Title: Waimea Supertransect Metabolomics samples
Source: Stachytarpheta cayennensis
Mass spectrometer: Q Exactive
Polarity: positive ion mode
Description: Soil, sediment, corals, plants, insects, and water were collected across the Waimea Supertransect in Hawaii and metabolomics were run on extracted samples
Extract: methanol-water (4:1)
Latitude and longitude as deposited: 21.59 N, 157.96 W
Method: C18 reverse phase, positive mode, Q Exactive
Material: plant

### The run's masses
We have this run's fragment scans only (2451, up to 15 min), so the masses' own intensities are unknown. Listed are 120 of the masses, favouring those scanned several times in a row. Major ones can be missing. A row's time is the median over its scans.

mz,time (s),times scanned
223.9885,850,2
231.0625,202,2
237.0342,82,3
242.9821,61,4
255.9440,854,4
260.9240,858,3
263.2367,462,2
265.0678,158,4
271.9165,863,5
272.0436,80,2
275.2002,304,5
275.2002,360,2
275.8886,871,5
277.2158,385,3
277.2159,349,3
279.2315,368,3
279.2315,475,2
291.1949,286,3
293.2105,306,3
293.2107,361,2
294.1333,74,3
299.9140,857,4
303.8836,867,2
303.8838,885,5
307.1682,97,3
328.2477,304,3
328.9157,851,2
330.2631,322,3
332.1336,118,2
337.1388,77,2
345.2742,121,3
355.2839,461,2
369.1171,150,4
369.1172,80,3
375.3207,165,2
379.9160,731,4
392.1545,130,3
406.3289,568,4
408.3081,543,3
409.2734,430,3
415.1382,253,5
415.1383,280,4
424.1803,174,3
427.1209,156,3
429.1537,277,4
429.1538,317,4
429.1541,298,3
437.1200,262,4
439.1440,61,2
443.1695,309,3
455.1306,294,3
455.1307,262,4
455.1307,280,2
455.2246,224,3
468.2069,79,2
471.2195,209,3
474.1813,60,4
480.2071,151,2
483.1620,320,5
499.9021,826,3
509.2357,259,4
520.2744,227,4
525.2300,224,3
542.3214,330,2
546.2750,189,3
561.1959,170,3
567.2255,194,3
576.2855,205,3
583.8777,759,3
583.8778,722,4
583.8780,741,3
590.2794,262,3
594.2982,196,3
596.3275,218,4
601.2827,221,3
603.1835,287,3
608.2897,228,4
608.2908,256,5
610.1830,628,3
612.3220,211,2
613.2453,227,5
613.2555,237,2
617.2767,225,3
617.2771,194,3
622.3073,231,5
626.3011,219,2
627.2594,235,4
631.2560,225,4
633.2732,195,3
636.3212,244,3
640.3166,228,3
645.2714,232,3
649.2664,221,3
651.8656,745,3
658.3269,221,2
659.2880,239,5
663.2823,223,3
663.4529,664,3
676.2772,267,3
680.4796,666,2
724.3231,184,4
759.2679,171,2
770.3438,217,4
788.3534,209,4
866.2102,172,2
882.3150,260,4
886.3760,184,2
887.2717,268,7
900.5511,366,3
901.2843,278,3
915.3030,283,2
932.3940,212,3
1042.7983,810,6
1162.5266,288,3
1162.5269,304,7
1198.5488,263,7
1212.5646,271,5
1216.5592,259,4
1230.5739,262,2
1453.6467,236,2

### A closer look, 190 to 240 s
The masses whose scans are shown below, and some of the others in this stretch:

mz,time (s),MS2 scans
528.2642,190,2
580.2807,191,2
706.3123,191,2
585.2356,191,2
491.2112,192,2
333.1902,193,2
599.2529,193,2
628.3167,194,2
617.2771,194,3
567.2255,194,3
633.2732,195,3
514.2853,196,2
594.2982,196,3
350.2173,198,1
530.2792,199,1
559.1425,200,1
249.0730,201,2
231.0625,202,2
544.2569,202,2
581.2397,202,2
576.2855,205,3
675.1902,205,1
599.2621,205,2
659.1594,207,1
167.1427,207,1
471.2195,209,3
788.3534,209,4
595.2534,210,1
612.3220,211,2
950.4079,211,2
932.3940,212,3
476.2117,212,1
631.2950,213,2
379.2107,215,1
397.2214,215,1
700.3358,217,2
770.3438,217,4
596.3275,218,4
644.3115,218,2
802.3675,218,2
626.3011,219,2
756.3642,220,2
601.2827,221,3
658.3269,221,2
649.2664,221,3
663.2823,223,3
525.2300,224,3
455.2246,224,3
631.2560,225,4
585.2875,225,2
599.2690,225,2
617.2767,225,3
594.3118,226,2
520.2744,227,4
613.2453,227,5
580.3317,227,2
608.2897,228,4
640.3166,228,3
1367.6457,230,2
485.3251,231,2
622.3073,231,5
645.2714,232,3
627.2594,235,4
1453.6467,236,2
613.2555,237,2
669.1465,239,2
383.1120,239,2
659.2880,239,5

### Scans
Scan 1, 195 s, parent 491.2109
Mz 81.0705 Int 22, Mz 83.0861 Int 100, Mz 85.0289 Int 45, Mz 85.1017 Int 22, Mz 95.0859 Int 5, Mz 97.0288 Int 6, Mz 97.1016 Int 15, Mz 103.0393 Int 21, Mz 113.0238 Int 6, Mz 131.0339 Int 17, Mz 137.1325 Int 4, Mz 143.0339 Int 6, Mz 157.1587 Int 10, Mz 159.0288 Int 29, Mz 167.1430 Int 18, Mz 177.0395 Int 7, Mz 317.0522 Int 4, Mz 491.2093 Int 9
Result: Ion formula probably C22H35O12+. (p = 0.80).
Peaks: m/z 491.2093 precursor | m/z 177.0395 C6H9O6+ | m/z 167.1430 C11H19O+ | m/z 159.0288 C6H7O5+ | m/z 157.1587 C10H21O+ | m/z 143.0339 C6H7O4+ | m/z 137.1325 C10H17+ | m/z 131.0339 C5H7O4+ | m/z 113.0238 C5H5O3+ | m/z 103.0393 C4H7O3+ | m/z 97.1016 C7H13+ | m/z 97.0288 C5H5O2+ | m/z 95.0859 C7H11+ | m/z 85.1017 C6H13+ | m/z 85.0289 C4H5O2+ | m/z 83.0861 C6H11+ | m/z 81.0705 C6H9+

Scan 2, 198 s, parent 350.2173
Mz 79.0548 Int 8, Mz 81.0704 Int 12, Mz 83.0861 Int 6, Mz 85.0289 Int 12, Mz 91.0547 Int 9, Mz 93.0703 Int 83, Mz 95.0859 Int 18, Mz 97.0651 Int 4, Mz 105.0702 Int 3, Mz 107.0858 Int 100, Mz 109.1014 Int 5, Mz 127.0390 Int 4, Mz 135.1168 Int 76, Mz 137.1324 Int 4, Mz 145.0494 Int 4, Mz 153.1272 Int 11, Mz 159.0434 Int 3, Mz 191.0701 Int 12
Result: Ion C16H32NO7+, likely [M+NH4]+ of C16H28O7; structure open. (p = 0.99).
Peaks: m/z 191.0701 C11H11O3+ | m/z 153.1272 C10H17O+ | m/z 145.0494 C6H9O4+ | m/z 135.1168 C10H15+ | m/z 127.0390 C6H7O3+ | m/z 109.1014 C8H13+ | m/z 107.0858 C8H11+ | m/z 95.0859 C7H11+ | m/z 93.0703 C7H9+ | m/z 91.0547 C7H7+ | m/z 85.0289 C4H5O2+ | m/z 83.0861 C6H11+ | m/z 81.0704 C6H9+ | m/z 79.0548 C6H7+
Chance of each structure for C16H28O7 [M+NH4]+: CC(C)C1(OC2OC(CO)C(O)C(O)C2O)CC=C(CO)CC1: 5% | CC(C)=CCC(O)C(C)=CCOC1OC(CO)C(O)C(O)C1O: 5% | not listed: 90%

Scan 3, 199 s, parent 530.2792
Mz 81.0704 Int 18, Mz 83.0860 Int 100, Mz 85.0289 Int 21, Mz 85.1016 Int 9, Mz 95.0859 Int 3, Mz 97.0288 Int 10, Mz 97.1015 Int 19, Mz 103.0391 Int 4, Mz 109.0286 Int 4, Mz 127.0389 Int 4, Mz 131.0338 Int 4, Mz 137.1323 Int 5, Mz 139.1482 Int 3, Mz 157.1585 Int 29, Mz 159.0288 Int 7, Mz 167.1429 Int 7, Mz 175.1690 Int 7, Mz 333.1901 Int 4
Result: Ion C22H44NO13+, likely [M+NH4]+ of C22H40O13; structure open. (p = 0.94).
Peaks: m/z 175.1690 C10H23O2+ | m/z 167.1429 C11H19O+ | m/z 159.0288 C6H7O5+ | m/z 157.1585 C10H21O+ | m/z 137.1323 C10H17+ | m/z 127.0389 C6H7O3+ | m/z 109.0286 C6H5O2+ | m/z 103.0391 C4H7O3+ | m/z 97.1015 C7H13+ | m/z 97.0288 C5H5O2+ | m/z 85.1016 C6H13+ | m/z 85.0289 C4H5O2+ | m/z 83.0860 C6H11+ | m/z 81.0704 C6H9+

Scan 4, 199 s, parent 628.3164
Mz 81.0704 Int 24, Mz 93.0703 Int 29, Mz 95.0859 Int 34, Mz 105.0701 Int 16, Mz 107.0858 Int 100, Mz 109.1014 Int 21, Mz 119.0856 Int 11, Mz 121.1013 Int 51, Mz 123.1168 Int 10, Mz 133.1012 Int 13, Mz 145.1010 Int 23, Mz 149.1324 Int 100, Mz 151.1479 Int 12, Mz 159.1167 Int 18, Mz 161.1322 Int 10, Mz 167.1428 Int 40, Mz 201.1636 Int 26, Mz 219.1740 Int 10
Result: Ion C27H50NO15+, likely [M+NH4]+ of C27H46O15; structure open. (p = 0.98).
Peaks: m/z 219.1740 C15H23O+ | m/z 201.1636 C15H21+ | m/z 167.1428 C11H19O+ | m/z 161.1322 C12H17+ | m/z 159.1167 C12H15+ | m/z 151.1479 C11H19+ | m/z 149.1324 C11H17+ | m/z 145.1010 C11H13+ | m/z 133.1012 C10H13+ | m/z 123.1168 C9H15+ | m/z 121.1013 C9H13+ | m/z 119.0856 C9H11+ | m/z 109.1014 C8H13+ | m/z 107.0858 C8H11+ | m/z 105.0701 C8H9+ | m/z 95.0859 C7H11+ | m/z 93.0703 C7H9+ | m/z 81.0704 C6H9+

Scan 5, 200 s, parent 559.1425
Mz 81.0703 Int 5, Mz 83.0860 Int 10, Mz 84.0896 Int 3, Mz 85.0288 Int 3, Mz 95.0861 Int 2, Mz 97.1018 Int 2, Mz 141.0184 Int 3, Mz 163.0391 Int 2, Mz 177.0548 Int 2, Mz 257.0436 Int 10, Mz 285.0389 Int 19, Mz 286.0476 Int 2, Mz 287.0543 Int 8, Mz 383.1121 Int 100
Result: The ion is C27H27O13+. (p = 0.96).
Peaks: m/z 383.1121 C21H19O7+ | m/z 287.0543 C15H11O6+ | m/z 285.0389 C15H9O6+ | m/z 83.0860 C6H11+ | m/z 81.0703 C6H9+

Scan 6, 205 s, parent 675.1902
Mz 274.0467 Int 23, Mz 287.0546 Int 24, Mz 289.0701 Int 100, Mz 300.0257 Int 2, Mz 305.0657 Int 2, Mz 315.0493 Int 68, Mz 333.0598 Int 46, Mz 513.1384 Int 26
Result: Precursor loses C6H10O5 to 513.1384. Ranked ion formulas (unconfirmed): C26H36N4O15P+, score 0.09. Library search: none.

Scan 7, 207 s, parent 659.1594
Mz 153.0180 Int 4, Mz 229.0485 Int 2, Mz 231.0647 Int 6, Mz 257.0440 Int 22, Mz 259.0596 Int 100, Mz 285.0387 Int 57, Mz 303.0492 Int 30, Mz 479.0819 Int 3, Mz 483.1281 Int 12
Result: Formula only (level 4): C31H30O16, [M+H]+.
Peaks: m/z 483.1281 C25H23O10+ | m/z 303.0492 C15H11O7+ | m/z 285.0387 C15H9O6+ | m/z 259.0596 C14H11O5+ | m/z 257.0440 C14H9O5+ | m/z 231.0647 C13H11O4+ | m/z 153.0180 C7H5O4+

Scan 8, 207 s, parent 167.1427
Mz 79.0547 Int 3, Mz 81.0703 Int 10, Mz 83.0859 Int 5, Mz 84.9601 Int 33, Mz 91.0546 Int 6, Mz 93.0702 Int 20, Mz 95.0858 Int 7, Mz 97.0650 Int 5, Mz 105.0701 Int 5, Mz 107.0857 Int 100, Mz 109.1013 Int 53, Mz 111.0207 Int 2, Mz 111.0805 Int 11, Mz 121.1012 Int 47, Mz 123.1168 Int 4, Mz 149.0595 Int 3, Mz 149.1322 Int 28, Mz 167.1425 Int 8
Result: The ion is C11H19O+. (p = 1.00).
Peaks: m/z 167.1425 precursor | m/z 149.1322 C11H17+ (H2O lost) | m/z 121.1012 C9H13+ (C2H6O lost) | m/z 111.0805 C7H11O+ (C4H8 lost) | m/z 109.1013 C8H13+ (C3H6O lost) | m/z 107.0857 C8H11+ (C3H8O lost) | m/z 105.0701 C8H9+ | m/z 97.0650 C6H9O+ (C5H10 lost) | m/z 95.0858 C7H11+ (C4H8O lost) | m/z 93.0702 C7H9+ (C4H10O lost) | m/z 91.0546 C7H7+ | m/z 83.0859 C6H11+ (C5H8O lost) | m/z 81.0703 C6H9+ (C5H10O lost)

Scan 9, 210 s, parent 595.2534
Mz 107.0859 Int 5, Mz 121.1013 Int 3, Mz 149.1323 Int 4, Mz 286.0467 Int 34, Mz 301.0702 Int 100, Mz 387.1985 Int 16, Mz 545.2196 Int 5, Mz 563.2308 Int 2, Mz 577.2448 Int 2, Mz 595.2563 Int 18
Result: Fragments with one fitting formula: 107.0859 C8H11+. Formula: undetermined. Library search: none.

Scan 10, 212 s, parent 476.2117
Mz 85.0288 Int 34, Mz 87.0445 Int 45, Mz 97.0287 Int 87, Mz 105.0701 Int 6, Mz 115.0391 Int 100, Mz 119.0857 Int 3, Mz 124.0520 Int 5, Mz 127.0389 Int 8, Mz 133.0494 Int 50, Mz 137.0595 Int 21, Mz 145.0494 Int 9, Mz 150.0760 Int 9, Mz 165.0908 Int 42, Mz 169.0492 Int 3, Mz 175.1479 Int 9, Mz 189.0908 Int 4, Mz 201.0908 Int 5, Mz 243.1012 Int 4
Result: Level 3: related to the [M+NH4]+ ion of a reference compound, CC(C)=CCc1cc(OC2OC(COC3OCC(O)(CO)C3O)C(O)C(O)C2O)ccc1O, with -CH2 (-14.0157 Da). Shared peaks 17, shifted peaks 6. So [M+NH4]+ of C21H30O11. Treat the relationship as a lead only.
Peaks: m/z 243.1012 C15H15O3+ | m/z 189.0908 C12H13O2+ | m/z 169.0492 C8H9O4+ | m/z 165.0908 C10H13O2+ | m/z 150.0760 C5H12NO4+ | m/z 145.0494 C6H9O4+ | m/z 137.0595 C8H9O2+ | m/z 133.0494 C5H9O4+ | m/z 127.0389 C6H7O3+ | m/z 115.0391 C5H7O3+ | m/z 97.0287 C5H5O2+ | m/z 87.0445 C4H7O2+ | m/z 85.0288 C4H5O2+

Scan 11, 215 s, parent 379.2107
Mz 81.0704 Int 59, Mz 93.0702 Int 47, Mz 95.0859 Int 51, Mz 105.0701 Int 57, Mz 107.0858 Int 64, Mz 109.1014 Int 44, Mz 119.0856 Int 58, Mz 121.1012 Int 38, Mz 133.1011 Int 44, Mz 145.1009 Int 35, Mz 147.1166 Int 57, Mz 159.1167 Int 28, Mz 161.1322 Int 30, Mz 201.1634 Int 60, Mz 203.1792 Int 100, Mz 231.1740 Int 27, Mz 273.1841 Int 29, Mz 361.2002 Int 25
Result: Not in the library, but it fragments like 3-HYDROXY-4-(SUCCIN-2-YL)-CARYOLANE delta-LACTONE (CC12CCC3C(CC3(C)C)C3(C1)OC(=O)CC(C(=O)O)C3CC2) offset by +58.0055 = +C2H2O2. 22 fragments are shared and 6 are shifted. Likely C21H30O6, observed as [M+H]+. The scaffold is a hypothesis.
Peaks: m/z 361.2002 C21H29O5+ (H2O lost) | m/z 203.1792 C15H23+ | m/z 201.1634 C15H21+ | m/z 161.1322 C12H17+ | m/z 159.1167 C12H15+ | m/z 147.1166 C11H15+ | m/z 145.1009 C11H13+ | m/z 133.1011 C10H13+ | m/z 121.1012 C9H13+ | m/z 119.0856 C9H11+ | m/z 109.1014 C8H13+ | m/z 107.0858 C8H11+ | m/z 105.0701 C8H9+ | m/z 95.0859 C7H11+ | m/z 93.0702 C7H9+ | m/z 81.0704 C6H9+

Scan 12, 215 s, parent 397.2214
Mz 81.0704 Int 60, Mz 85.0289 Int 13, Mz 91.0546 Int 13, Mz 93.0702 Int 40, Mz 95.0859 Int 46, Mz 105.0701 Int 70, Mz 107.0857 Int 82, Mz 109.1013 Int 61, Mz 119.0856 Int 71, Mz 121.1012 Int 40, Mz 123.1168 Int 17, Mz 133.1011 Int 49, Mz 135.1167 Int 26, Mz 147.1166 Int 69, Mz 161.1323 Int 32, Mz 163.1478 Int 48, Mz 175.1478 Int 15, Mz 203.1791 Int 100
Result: The ion is C21H33O7+. (p = 1.00).
Peaks: m/z 203.1791 C15H23+ | m/z 175.1478 C13H19+ | m/z 163.1478 C12H19+ | m/z 161.1323 C12H17+ | m/z 147.1166 C11H15+ | m/z 135.1167 C10H15+ | m/z 133.1011 C10H13+ | m/z 123.1168 C9H15+ | m/z 121.1012 C9H13+ | m/z 119.0856 C9H11+ | m/z 109.1013 C8H13+ | m/z 107.0857 C8H11+ | m/z 105.0701 C8H9+ | m/z 95.0859 C7H11+ | m/z 93.0702 C7H9+ | m/z 91.0546 C7H7+ | m/z 85.0289 C4H5O2+ | m/z 81.0704 C6H9+

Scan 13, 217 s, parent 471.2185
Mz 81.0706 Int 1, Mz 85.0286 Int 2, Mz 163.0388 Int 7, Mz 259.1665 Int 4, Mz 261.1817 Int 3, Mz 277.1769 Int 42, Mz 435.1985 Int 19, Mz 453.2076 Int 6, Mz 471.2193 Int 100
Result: Ion C21H36NaO10+, likely [M+Na]+ of C21H36O10; structure open. (p = 0.89).
Peaks: m/z 471.2193 precursor | m/z 277.1769 C15H26NaO3+ | m/z 259.1665 C15H24NaO2+ | m/z 163.0388 C9H7O3+ | m/z 85.0286 C4H5O2+

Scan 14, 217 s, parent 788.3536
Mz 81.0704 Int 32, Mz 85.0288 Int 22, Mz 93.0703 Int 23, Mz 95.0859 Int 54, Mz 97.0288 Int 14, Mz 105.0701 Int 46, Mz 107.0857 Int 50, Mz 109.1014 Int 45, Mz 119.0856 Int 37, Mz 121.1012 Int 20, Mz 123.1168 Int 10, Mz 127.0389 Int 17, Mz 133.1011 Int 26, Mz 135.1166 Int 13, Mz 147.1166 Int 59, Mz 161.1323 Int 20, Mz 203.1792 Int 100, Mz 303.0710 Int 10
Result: Fragments with one fitting formula: 161.1323 C12H17+, 147.1166 C11H15+, 135.1166 C10H15+, 133.1011 C10H13+, 127.0389 C6H7O3+, 123.1168 C9H15+, 121.1012 C9H13+, 119.0856 C9H11+, 109.1014 C8H13+, 107.0857 C8H11+, 105.0701 C8H9+, 97.0288 C5H5O2+, 95.0859 C7H11+, 93.0703 C7H9+, 85.0288 C4H5O2+, 81.0704 C6H9+. Formula: undetermined. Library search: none.

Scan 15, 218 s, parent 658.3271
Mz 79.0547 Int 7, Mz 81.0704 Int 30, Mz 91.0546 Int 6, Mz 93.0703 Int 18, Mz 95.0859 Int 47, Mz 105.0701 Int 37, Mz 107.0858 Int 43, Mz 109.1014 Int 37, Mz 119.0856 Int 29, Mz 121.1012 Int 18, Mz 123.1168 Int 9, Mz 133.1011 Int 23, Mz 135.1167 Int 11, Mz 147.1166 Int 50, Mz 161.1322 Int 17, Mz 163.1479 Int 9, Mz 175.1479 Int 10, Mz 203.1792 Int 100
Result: Ion formula probably C28H52NO16+. (p = 0.50).
Peaks: m/z 203.1792 C15H23+ | m/z 175.1479 C13H19+ | m/z 163.1479 C12H19+ | m/z 161.1322 C12H17+ | m/z 147.1166 C11H15+ | m/z 135.1167 C10H15+ | m/z 133.1011 C10H13+ | m/z 123.1168 C9H15+ | m/z 121.1012 C9H13+ | m/z 119.0856 C9H11+ | m/z 109.1014 C8H13+ | m/z 107.0858 C8H11+ | m/z 105.0701 C8H9+ | m/z 95.0859 C7H11+ | m/z 93.0703 C7H9+ | m/z 91.0546 C7H7+ | m/z 81.0704 C6H9+ | m/z 79.0547 C6H7+

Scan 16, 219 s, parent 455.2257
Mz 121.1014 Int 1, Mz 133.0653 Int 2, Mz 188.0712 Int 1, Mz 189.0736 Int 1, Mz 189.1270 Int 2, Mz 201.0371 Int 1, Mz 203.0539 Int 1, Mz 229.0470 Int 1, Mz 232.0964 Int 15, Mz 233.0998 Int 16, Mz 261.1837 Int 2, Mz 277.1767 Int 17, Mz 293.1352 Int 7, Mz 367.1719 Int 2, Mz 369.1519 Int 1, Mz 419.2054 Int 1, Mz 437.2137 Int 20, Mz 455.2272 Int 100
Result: Ion C21H36NaO9+, likely [M+Na]+ of C21H36O9; structure open. This scan alone may not settle the call. (p = 0.83).
Peaks: m/z 455.2272 precursor | m/z 437.2137 C21H34NaO8+ (H2O lost) | m/z 369.1519 C16H26NaO8+ (C5H10O lost) | m/z 367.1719 C17H28NaO7+ (C4H8O2 lost) | m/z 277.1767 C15H26NaO3+ | m/z 261.1837 C15H26NaO2+ | m/z 233.0998 C8H18NaO6+ | m/z 201.0371 C6H10NaO6+ | m/z 189.1270 C13H17O+ | m/z 189.0736 C6H14NaO5+ | m/z 133.0653 C9H9O+ | m/z 121.1014 C9H13+

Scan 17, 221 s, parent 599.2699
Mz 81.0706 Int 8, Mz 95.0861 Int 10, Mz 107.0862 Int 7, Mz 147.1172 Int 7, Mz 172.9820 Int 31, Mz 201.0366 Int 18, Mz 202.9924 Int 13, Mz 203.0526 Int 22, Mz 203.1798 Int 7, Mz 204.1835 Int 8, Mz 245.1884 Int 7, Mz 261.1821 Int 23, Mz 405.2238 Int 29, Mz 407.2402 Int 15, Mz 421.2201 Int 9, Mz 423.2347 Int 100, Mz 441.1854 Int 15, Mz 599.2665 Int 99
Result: Fragments with one fitting formula: 147.1172 C11H15+, 95.0861 C7H11+. Formula: undetermined. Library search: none.

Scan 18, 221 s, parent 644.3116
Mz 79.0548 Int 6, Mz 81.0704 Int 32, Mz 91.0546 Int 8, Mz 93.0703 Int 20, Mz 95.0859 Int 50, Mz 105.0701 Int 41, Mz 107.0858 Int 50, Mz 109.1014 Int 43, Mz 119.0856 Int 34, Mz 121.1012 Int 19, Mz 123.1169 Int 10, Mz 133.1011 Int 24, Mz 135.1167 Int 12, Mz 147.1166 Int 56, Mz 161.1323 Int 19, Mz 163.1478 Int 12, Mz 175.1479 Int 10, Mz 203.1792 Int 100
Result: Ion formula probably C27H50NO16+. This ion alone may not settle the call. (p = 0.75).
Peaks: m/z 203.1792 C15H23+ | m/z 175.1479 C13H19+ | m/z 163.1478 C12H19+ | m/z 161.1323 C12H17+ | m/z 147.1166 C11H15+ | m/z 135.1167 C10H15+ | m/z 133.1011 C10H13+ | m/z 123.1169 C9H15+ | m/z 121.1012 C9H13+ | m/z 119.0856 C9H11+ | m/z 109.1014 C8H13+ | m/z 107.0858 C8H11+ | m/z 105.0701 C8H9+ | m/z 95.0859 C7H11+ | m/z 93.0703 C7H9+ | m/z 91.0546 C7H7+ | m/z 81.0704 C6H9+ | m/z 79.0548 C6H7+

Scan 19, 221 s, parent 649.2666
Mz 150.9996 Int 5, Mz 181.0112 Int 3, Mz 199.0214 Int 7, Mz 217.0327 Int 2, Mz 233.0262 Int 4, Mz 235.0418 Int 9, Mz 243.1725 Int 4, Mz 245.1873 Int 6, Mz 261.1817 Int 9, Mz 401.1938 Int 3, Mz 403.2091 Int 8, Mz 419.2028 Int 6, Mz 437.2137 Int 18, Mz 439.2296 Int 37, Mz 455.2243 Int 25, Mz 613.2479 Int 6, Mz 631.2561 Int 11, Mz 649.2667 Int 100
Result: Ion C27H46NaO16+, likely [M+Na]+ of C27H46O16; structure open. (p = 0.71).
Peaks: m/z 649.2667 precursor | m/z 631.2561 C27H44NaO15+ (H2O lost) | m/z 455.2243 C21H36NaO9+ | m/z 439.2296 C21H36NaO8+ | m/z 437.2137 C21H34NaO8+ | m/z 403.2091 C21H32NaO6+ | m/z 245.1873 C15H26NaO+ | m/z 243.1725 C15H24NaO+ | m/z 235.0418 C6H12NaO8+ | m/z 233.0262 C6H10NaO8+ | m/z 217.0327 C6H10NaO7+ | m/z 199.0214 C6H8NaO6+ | m/z 181.0112 C6H6NaO5+ | m/z 150.9996 C5H4NaO4+

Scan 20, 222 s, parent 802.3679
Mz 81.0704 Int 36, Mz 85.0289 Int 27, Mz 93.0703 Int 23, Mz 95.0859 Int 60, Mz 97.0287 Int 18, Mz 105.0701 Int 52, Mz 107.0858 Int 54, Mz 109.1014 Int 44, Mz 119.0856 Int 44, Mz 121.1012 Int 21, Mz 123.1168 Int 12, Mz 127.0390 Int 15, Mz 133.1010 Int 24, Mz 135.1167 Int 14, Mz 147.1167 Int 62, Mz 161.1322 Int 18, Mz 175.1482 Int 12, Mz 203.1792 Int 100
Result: Ion formula probably C34H60NO20+. This ion alone may not settle the call. (p = 0.58).
Peaks: m/z 203.1792 C15H23+ | m/z 175.1482 C13H19+ | m/z 161.1322 C12H17+ | m/z 147.1167 C11H15+ | m/z 135.1167 C10H15+ | m/z 133.1010 C10H13+ | m/z 127.0390 C6H7O3+ | m/z 123.1168 C9H15+ | m/z 121.1012 C9H13+ | m/z 119.0856 C9H11+ | m/z 109.1014 C8H13+ | m/z 107.0858 C8H11+ | m/z 105.0701 C8H9+ | m/z 97.0287 C5H5O2+ | m/z 95.0859 C7H11+ | m/z 93.0703 C7H9+ | m/z 85.0289 C4H5O2+ | m/z 81.0704 C6H9+

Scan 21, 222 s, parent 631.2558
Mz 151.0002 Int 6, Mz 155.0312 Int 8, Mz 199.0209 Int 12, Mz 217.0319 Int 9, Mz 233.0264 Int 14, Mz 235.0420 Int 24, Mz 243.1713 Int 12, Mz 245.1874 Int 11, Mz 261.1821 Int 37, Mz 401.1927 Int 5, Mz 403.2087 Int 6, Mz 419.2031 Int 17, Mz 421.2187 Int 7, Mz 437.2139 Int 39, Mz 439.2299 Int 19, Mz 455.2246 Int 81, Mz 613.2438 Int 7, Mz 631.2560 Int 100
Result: Ion C27H44NaO15+, likely [M+Na]+ of C27H44O15; structure open. (p = 0.89).
Peaks: m/z 631.2560 precursor | m/z 455.2246 C21H36NaO9+ | m/z 439.2299 C21H36NaO8+ | m/z 437.2139 C21H34NaO8+ | m/z 421.2187 C21H34NaO7+ | m/z 419.2031 C21H32NaO7+ | m/z 403.2087 C21H32NaO6+ | m/z 401.1927 C21H30NaO6+ | m/z 261.1821 C15H26NaO2+ | m/z 245.1874 C15H26NaO+ | m/z 243.1713 C15H24NaO+ | m/z 235.0420 C6H12NaO8+ | m/z 233.0264 C6H10NaO8+ | m/z 217.0319 C6H10NaO7+ | m/z 199.0209 C6H8NaO6+ | m/z 155.0312 C5H8NaO4+ | m/z 151.0002 C5H4NaO4+

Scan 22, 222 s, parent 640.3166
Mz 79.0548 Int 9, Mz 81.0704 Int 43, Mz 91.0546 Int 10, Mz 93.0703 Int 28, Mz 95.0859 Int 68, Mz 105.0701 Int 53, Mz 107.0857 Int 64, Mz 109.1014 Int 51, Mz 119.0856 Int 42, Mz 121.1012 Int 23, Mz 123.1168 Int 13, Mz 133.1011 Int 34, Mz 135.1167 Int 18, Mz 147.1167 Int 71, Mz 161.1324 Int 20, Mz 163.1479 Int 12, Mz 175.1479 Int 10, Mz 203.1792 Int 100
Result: Ion C28H50NO15+, likely [M+NH4]+ of C28H46O15; structure open. This ion alone may not settle the call. (p = 0.72).
Peaks: m/z 203.1792 C15H23+ | m/z 175.1479 C13H19+ | m/z 163.1479 C12H19+ | m/z 161.1324 C12H17+ | m/z 147.1167 C11H15+ | m/z 135.1167 C10H15+ | m/z 133.1011 C10H13+ | m/z 123.1168 C9H15+ | m/z 121.1012 C9H13+ | m/z 119.0856 C9H11+ | m/z 109.1014 C8H13+ | m/z 107.0857 C8H11+ | m/z 105.0701 C8H9+ | m/z 95.0859 C7H11+ | m/z 93.0703 C7H9+ | m/z 91.0546 C7H7+ | m/z 81.0704 C6H9+ | m/z 79.0548 C6H7+

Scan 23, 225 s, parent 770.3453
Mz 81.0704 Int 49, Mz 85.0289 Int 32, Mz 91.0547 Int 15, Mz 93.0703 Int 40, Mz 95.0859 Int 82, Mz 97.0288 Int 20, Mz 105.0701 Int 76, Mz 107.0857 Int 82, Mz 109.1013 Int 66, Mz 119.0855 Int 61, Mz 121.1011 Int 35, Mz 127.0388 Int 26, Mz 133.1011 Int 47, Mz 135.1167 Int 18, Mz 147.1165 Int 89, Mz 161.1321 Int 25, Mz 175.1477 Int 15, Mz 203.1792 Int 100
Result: Fragments with one fitting formula: 147.1165 C11H15+, 135.1167 C10H15+, 133.1011 C10H13+, 127.0388 C6H7O3+, 121.1011 C9H13+, 119.0855 C9H11+, 109.1013 C8H13+, 107.0857 C8H11+, 105.0701 C8H9+, 97.0288 C5H5O2+, 95.0859 C7H11+, 93.0703 C7H9+, 91.0547 C7H7+, 85.0289 C4H5O2+, 81.0704 C6H9+. Often a marker: 91.0547 (benzyl or tropylium); isomers are possible. Formula: undetermined. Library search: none.

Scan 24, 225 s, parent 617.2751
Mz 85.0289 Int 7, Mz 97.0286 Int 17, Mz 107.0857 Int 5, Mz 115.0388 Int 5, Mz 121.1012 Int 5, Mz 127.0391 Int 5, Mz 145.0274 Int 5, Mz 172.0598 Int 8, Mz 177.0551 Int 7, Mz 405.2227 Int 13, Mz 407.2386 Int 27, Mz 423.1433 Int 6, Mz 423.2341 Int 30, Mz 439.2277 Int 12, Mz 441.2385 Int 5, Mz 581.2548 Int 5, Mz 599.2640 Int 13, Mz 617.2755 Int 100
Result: Ion C27H46NaO14+, likely [M+Na]+ of C27H46O14; structure open.

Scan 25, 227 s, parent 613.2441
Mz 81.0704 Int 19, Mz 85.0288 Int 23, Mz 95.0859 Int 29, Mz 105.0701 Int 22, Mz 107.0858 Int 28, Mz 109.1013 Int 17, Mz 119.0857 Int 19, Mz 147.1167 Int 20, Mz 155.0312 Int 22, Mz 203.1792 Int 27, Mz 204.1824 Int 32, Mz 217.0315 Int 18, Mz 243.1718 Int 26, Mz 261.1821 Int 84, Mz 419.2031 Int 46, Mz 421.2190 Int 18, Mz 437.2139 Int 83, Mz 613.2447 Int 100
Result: Ion C27H42NaO14+, likely [M+Na]+ of C27H42O14; structure open. (p = 0.76).
Peaks: m/z 613.2447 precursor | m/z 437.2139 C21H34NaO8+ | m/z 421.2190 C21H34NaO7+ | m/z 419.2031 C21H32NaO7+ | m/z 261.1821 C15H26NaO2+ | m/z 243.1718 C15H24NaO+ | m/z 217.0315 C6H10NaO7+ | m/z 203.1792 C15H23+ | m/z 155.0312 C5H8NaO4+ | m/z 147.1167 C11H15+ | m/z 119.0857 C9H11+ | m/z 109.1013 C8H13+ | m/z 107.0858 C8H11+ | m/z 105.0701 C8H9+ | m/z 95.0859 C7H11+ | m/z 85.0288 C4H5O2+ | m/z 81.0704 C6H9+

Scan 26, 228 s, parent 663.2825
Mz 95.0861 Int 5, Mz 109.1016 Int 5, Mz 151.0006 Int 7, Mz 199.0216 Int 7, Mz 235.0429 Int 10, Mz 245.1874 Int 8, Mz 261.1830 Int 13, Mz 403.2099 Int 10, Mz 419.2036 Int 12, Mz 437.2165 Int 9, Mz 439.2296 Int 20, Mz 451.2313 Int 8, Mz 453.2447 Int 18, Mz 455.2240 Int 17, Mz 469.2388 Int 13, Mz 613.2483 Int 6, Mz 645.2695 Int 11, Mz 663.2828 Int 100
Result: Ion formula probably C28H48NaO16+. This ion alone may not settle the call. (p = 0.73).
Peaks: m/z 663.2828 precursor | m/z 451.2313 C22H36NaO8+ | m/z 439.2296 C21H36NaO8+ | m/z 419.2036 C21H32NaO7+ | m/z 403.2099 C21H32NaO6+ | m/z 261.1830 C15H26NaO2+ | m/z 245.1874 C15H26NaO+ | m/z 235.0429 C6H12NaO8+ | m/z 199.0216 C6H8NaO6+ | m/z 151.0006 C5H4NaO4+ | m/z 109.1016 C8H13+ | m/z 95.0861 C7H11+

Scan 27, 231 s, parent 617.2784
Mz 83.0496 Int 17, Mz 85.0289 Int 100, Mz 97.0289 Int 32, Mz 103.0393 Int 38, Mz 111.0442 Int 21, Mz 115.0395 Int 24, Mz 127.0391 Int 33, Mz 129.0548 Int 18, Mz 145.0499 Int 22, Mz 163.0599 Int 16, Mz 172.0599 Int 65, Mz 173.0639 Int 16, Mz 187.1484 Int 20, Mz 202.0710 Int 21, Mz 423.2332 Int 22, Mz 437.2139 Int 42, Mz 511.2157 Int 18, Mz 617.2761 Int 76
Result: Ion C27H46NaO14+, likely [M+Na]+ of C27H46O14; structure open. This scan alone may not settle the call. (p = 0.75).
Peaks: m/z 617.2761 precursor | m/z 511.2157 C23H36NaO11+ | m/z 437.2139 C21H34NaO8+ | m/z 187.1484 C14H19+ | m/z 163.0599 C6H11O5+ | m/z 145.0499 C6H9O4+ | m/z 129.0548 C6H9O3+ | m/z 127.0391 C6H7O3+ | m/z 115.0395 C5H7O3+ | m/z 111.0442 C6H7O2+ | m/z 103.0393 C4H7O3+ | m/z 97.0289 C5H5O2+ | m/z 85.0289 C4H5O2+ | m/z 83.0496 C5H7O+

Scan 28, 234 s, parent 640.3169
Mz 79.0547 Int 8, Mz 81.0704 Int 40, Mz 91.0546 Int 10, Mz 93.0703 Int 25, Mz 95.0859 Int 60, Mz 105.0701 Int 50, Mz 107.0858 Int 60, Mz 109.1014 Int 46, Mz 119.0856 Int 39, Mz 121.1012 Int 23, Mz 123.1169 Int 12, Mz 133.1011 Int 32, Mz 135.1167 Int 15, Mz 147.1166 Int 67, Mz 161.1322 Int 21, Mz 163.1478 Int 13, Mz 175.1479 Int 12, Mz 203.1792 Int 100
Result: Ion C28H50NO15+, likely [M+NH4]+ of C28H46O15; structure open. This ion alone may not settle the call. (p = 0.72).
Peaks: m/z 203.1792 C15H23+ | m/z 175.1479 C13H19+ | m/z 163.1478 C12H19+ | m/z 161.1322 C12H17+ | m/z 147.1166 C11H15+ | m/z 135.1167 C10H15+ | m/z 133.1011 C10H13+ | m/z 123.1169 C9H15+ | m/z 121.1012 C9H13+ | m/z 119.0856 C9H11+ | m/z 109.1014 C8H13+ | m/z 107.0858 C8H11+ | m/z 105.0701 C8H9+ | m/z 95.0859 C7H11+ | m/z 93.0703 C7H9+ | m/z 91.0546 C7H7+ | m/z 81.0704 C6H9+ | m/z 79.0547 C6H7+

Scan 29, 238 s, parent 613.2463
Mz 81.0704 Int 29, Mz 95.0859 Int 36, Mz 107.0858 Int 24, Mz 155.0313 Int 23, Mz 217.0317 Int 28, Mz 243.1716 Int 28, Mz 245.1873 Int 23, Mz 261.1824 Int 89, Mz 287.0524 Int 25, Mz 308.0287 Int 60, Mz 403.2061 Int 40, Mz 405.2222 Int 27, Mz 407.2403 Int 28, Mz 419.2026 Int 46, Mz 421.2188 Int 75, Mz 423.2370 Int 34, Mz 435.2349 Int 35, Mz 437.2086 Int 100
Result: Ion formula probably C27H42NaO14+. (p = 0.59).
Peaks: m/z 435.2349 C22H36NaO7+ | m/z 421.2188 C21H34NaO7+ | m/z 407.2403 C21H36NaO6+ | m/z 287.0524 C13H12NaO6+ | m/z 261.1824 C15H26NaO2+ | m/z 245.1873 C15H26NaO+ | m/z 243.1716 C15H24NaO+ | m/z 217.0317 C6H10NaO7+ | m/z 155.0313 C5H8NaO4+ | m/z 107.0858 C8H11+ | m/z 95.0859 C7H11+ | m/z 81.0704 C6H9+

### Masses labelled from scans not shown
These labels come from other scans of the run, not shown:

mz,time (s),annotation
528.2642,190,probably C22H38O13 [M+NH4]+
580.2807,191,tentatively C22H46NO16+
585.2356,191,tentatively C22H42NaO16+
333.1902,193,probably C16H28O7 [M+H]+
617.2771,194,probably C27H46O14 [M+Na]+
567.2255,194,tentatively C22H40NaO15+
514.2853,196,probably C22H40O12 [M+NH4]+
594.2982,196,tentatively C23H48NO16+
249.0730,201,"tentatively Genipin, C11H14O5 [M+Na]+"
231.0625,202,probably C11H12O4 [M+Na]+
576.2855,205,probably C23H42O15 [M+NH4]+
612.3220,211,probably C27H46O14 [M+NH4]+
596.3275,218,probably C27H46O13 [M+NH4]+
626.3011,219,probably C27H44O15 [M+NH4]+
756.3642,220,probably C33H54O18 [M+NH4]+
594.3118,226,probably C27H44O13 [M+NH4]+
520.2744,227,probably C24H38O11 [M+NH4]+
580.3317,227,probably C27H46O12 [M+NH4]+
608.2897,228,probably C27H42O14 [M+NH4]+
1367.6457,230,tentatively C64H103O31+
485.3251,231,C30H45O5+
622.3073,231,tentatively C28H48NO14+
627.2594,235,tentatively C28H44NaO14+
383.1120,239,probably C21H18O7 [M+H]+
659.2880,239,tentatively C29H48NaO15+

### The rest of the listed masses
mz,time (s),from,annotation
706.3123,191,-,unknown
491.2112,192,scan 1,tentatively C22H35O12+
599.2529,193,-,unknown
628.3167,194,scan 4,probably C27H46O15 [M+NH4]+
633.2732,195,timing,probably [M+Na]+ of the molecule that gives 628.3167 (C27H46O15)
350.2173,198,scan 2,probably C16H28O7 [M+NH4]+
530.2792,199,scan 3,probably C22H40O13 [M+NH4]+
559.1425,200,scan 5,C27H27O13+
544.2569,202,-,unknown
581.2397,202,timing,probably [M+Na]+ of the molecule that gives 576.2855 (C23H42O15)
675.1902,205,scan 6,unknown
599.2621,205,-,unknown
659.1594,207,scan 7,probably C31H30O16 [M+H]+
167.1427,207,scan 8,C11H19O+
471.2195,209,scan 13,probably C21H36O10 [M+Na]+
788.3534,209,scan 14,unknown
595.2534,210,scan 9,unknown
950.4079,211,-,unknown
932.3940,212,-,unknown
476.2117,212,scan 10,probably C21H30O11 [M+NH4]+
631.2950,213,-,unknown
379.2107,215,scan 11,probably C21H30O6 [M+H]+
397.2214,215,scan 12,C21H33O7+
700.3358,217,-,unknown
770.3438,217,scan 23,unknown
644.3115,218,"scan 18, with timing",probably [M+NH4]+ of the molecule that gives 649.2664 (C27H46O16)
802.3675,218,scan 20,tentatively C34H60NO20+
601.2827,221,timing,probably [M+Na]+ of the molecule that gives 596.3275 (C27H46O13)
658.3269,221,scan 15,tentatively C28H52NO16+
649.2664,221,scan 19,probably C27H46O16 [M+Na]+
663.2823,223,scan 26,tentatively C28H48NaO16+
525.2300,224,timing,probably [M+Na]+ of the molecule that gives 520.2744 (C24H38O11)
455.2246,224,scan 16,probably C21H36O9 [M+Na]+
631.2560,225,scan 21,probably C27H44O15 [M+Na]+
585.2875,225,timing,probably [M+Na]+ of the molecule that gives 580.3317 (C27H46O12)
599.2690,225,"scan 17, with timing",probably [M+Na]+ of the molecule that gives 594.3118 (C27H44O13)
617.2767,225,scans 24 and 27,probably C27H46O14 [M+Na]+
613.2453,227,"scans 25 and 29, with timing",probably [M+Na]+ of the molecule that gives 608.2897 (C27H42O14)
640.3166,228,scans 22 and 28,probably C28H46O15 [M+NH4]+
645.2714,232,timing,probably [M+Na]+ of the molecule that gives 640.3166 (C28H46O15)
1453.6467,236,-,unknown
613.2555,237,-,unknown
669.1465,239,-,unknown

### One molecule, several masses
- At 194 s, 2 masses probably come from one molecule, C27H46O15: 628.3167 [M+NH4]+ and 633.2732 [M+Na]+.
- At 205 s, 2 masses probably come from one molecule, C23H42O15: 576.2855 [M+NH4]+ and 581.2397 [M+Na]+.
- At 218 s, 2 masses probably come from one molecule, C27H46O13: 596.3275 [M+NH4]+ and 601.2827 [M+Na]+.
- At 221 s, 2 masses probably come from one molecule, C27H46O16: 649.2664 [M+Na]+ and 644.3115 [M+NH4]+.
- At 226 s, 2 masses probably come from one molecule, C27H44O13: 594.3118 [M+NH4]+ and 599.2690 [M+Na]+.
- At 227 s, 2 masses probably come from one molecule, C24H38O11: 520.2744 [M+NH4]+ and 525.2300 [M+Na]+.
- At 227 s, 2 masses probably come from one molecule, C27H46O12: 580.3317 [M+NH4]+ and 585.2875 [M+Na]+.
- At 228 s, 2 masses probably come from one molecule, C27H42O14: 608.2897 [M+NH4]+ and 613.2453 [M+Na]+.
- At 228 s, 2 masses probably come from one molecule, C28H46O15: 640.3166 [M+NH4]+ and 645.2714 [M+Na]+.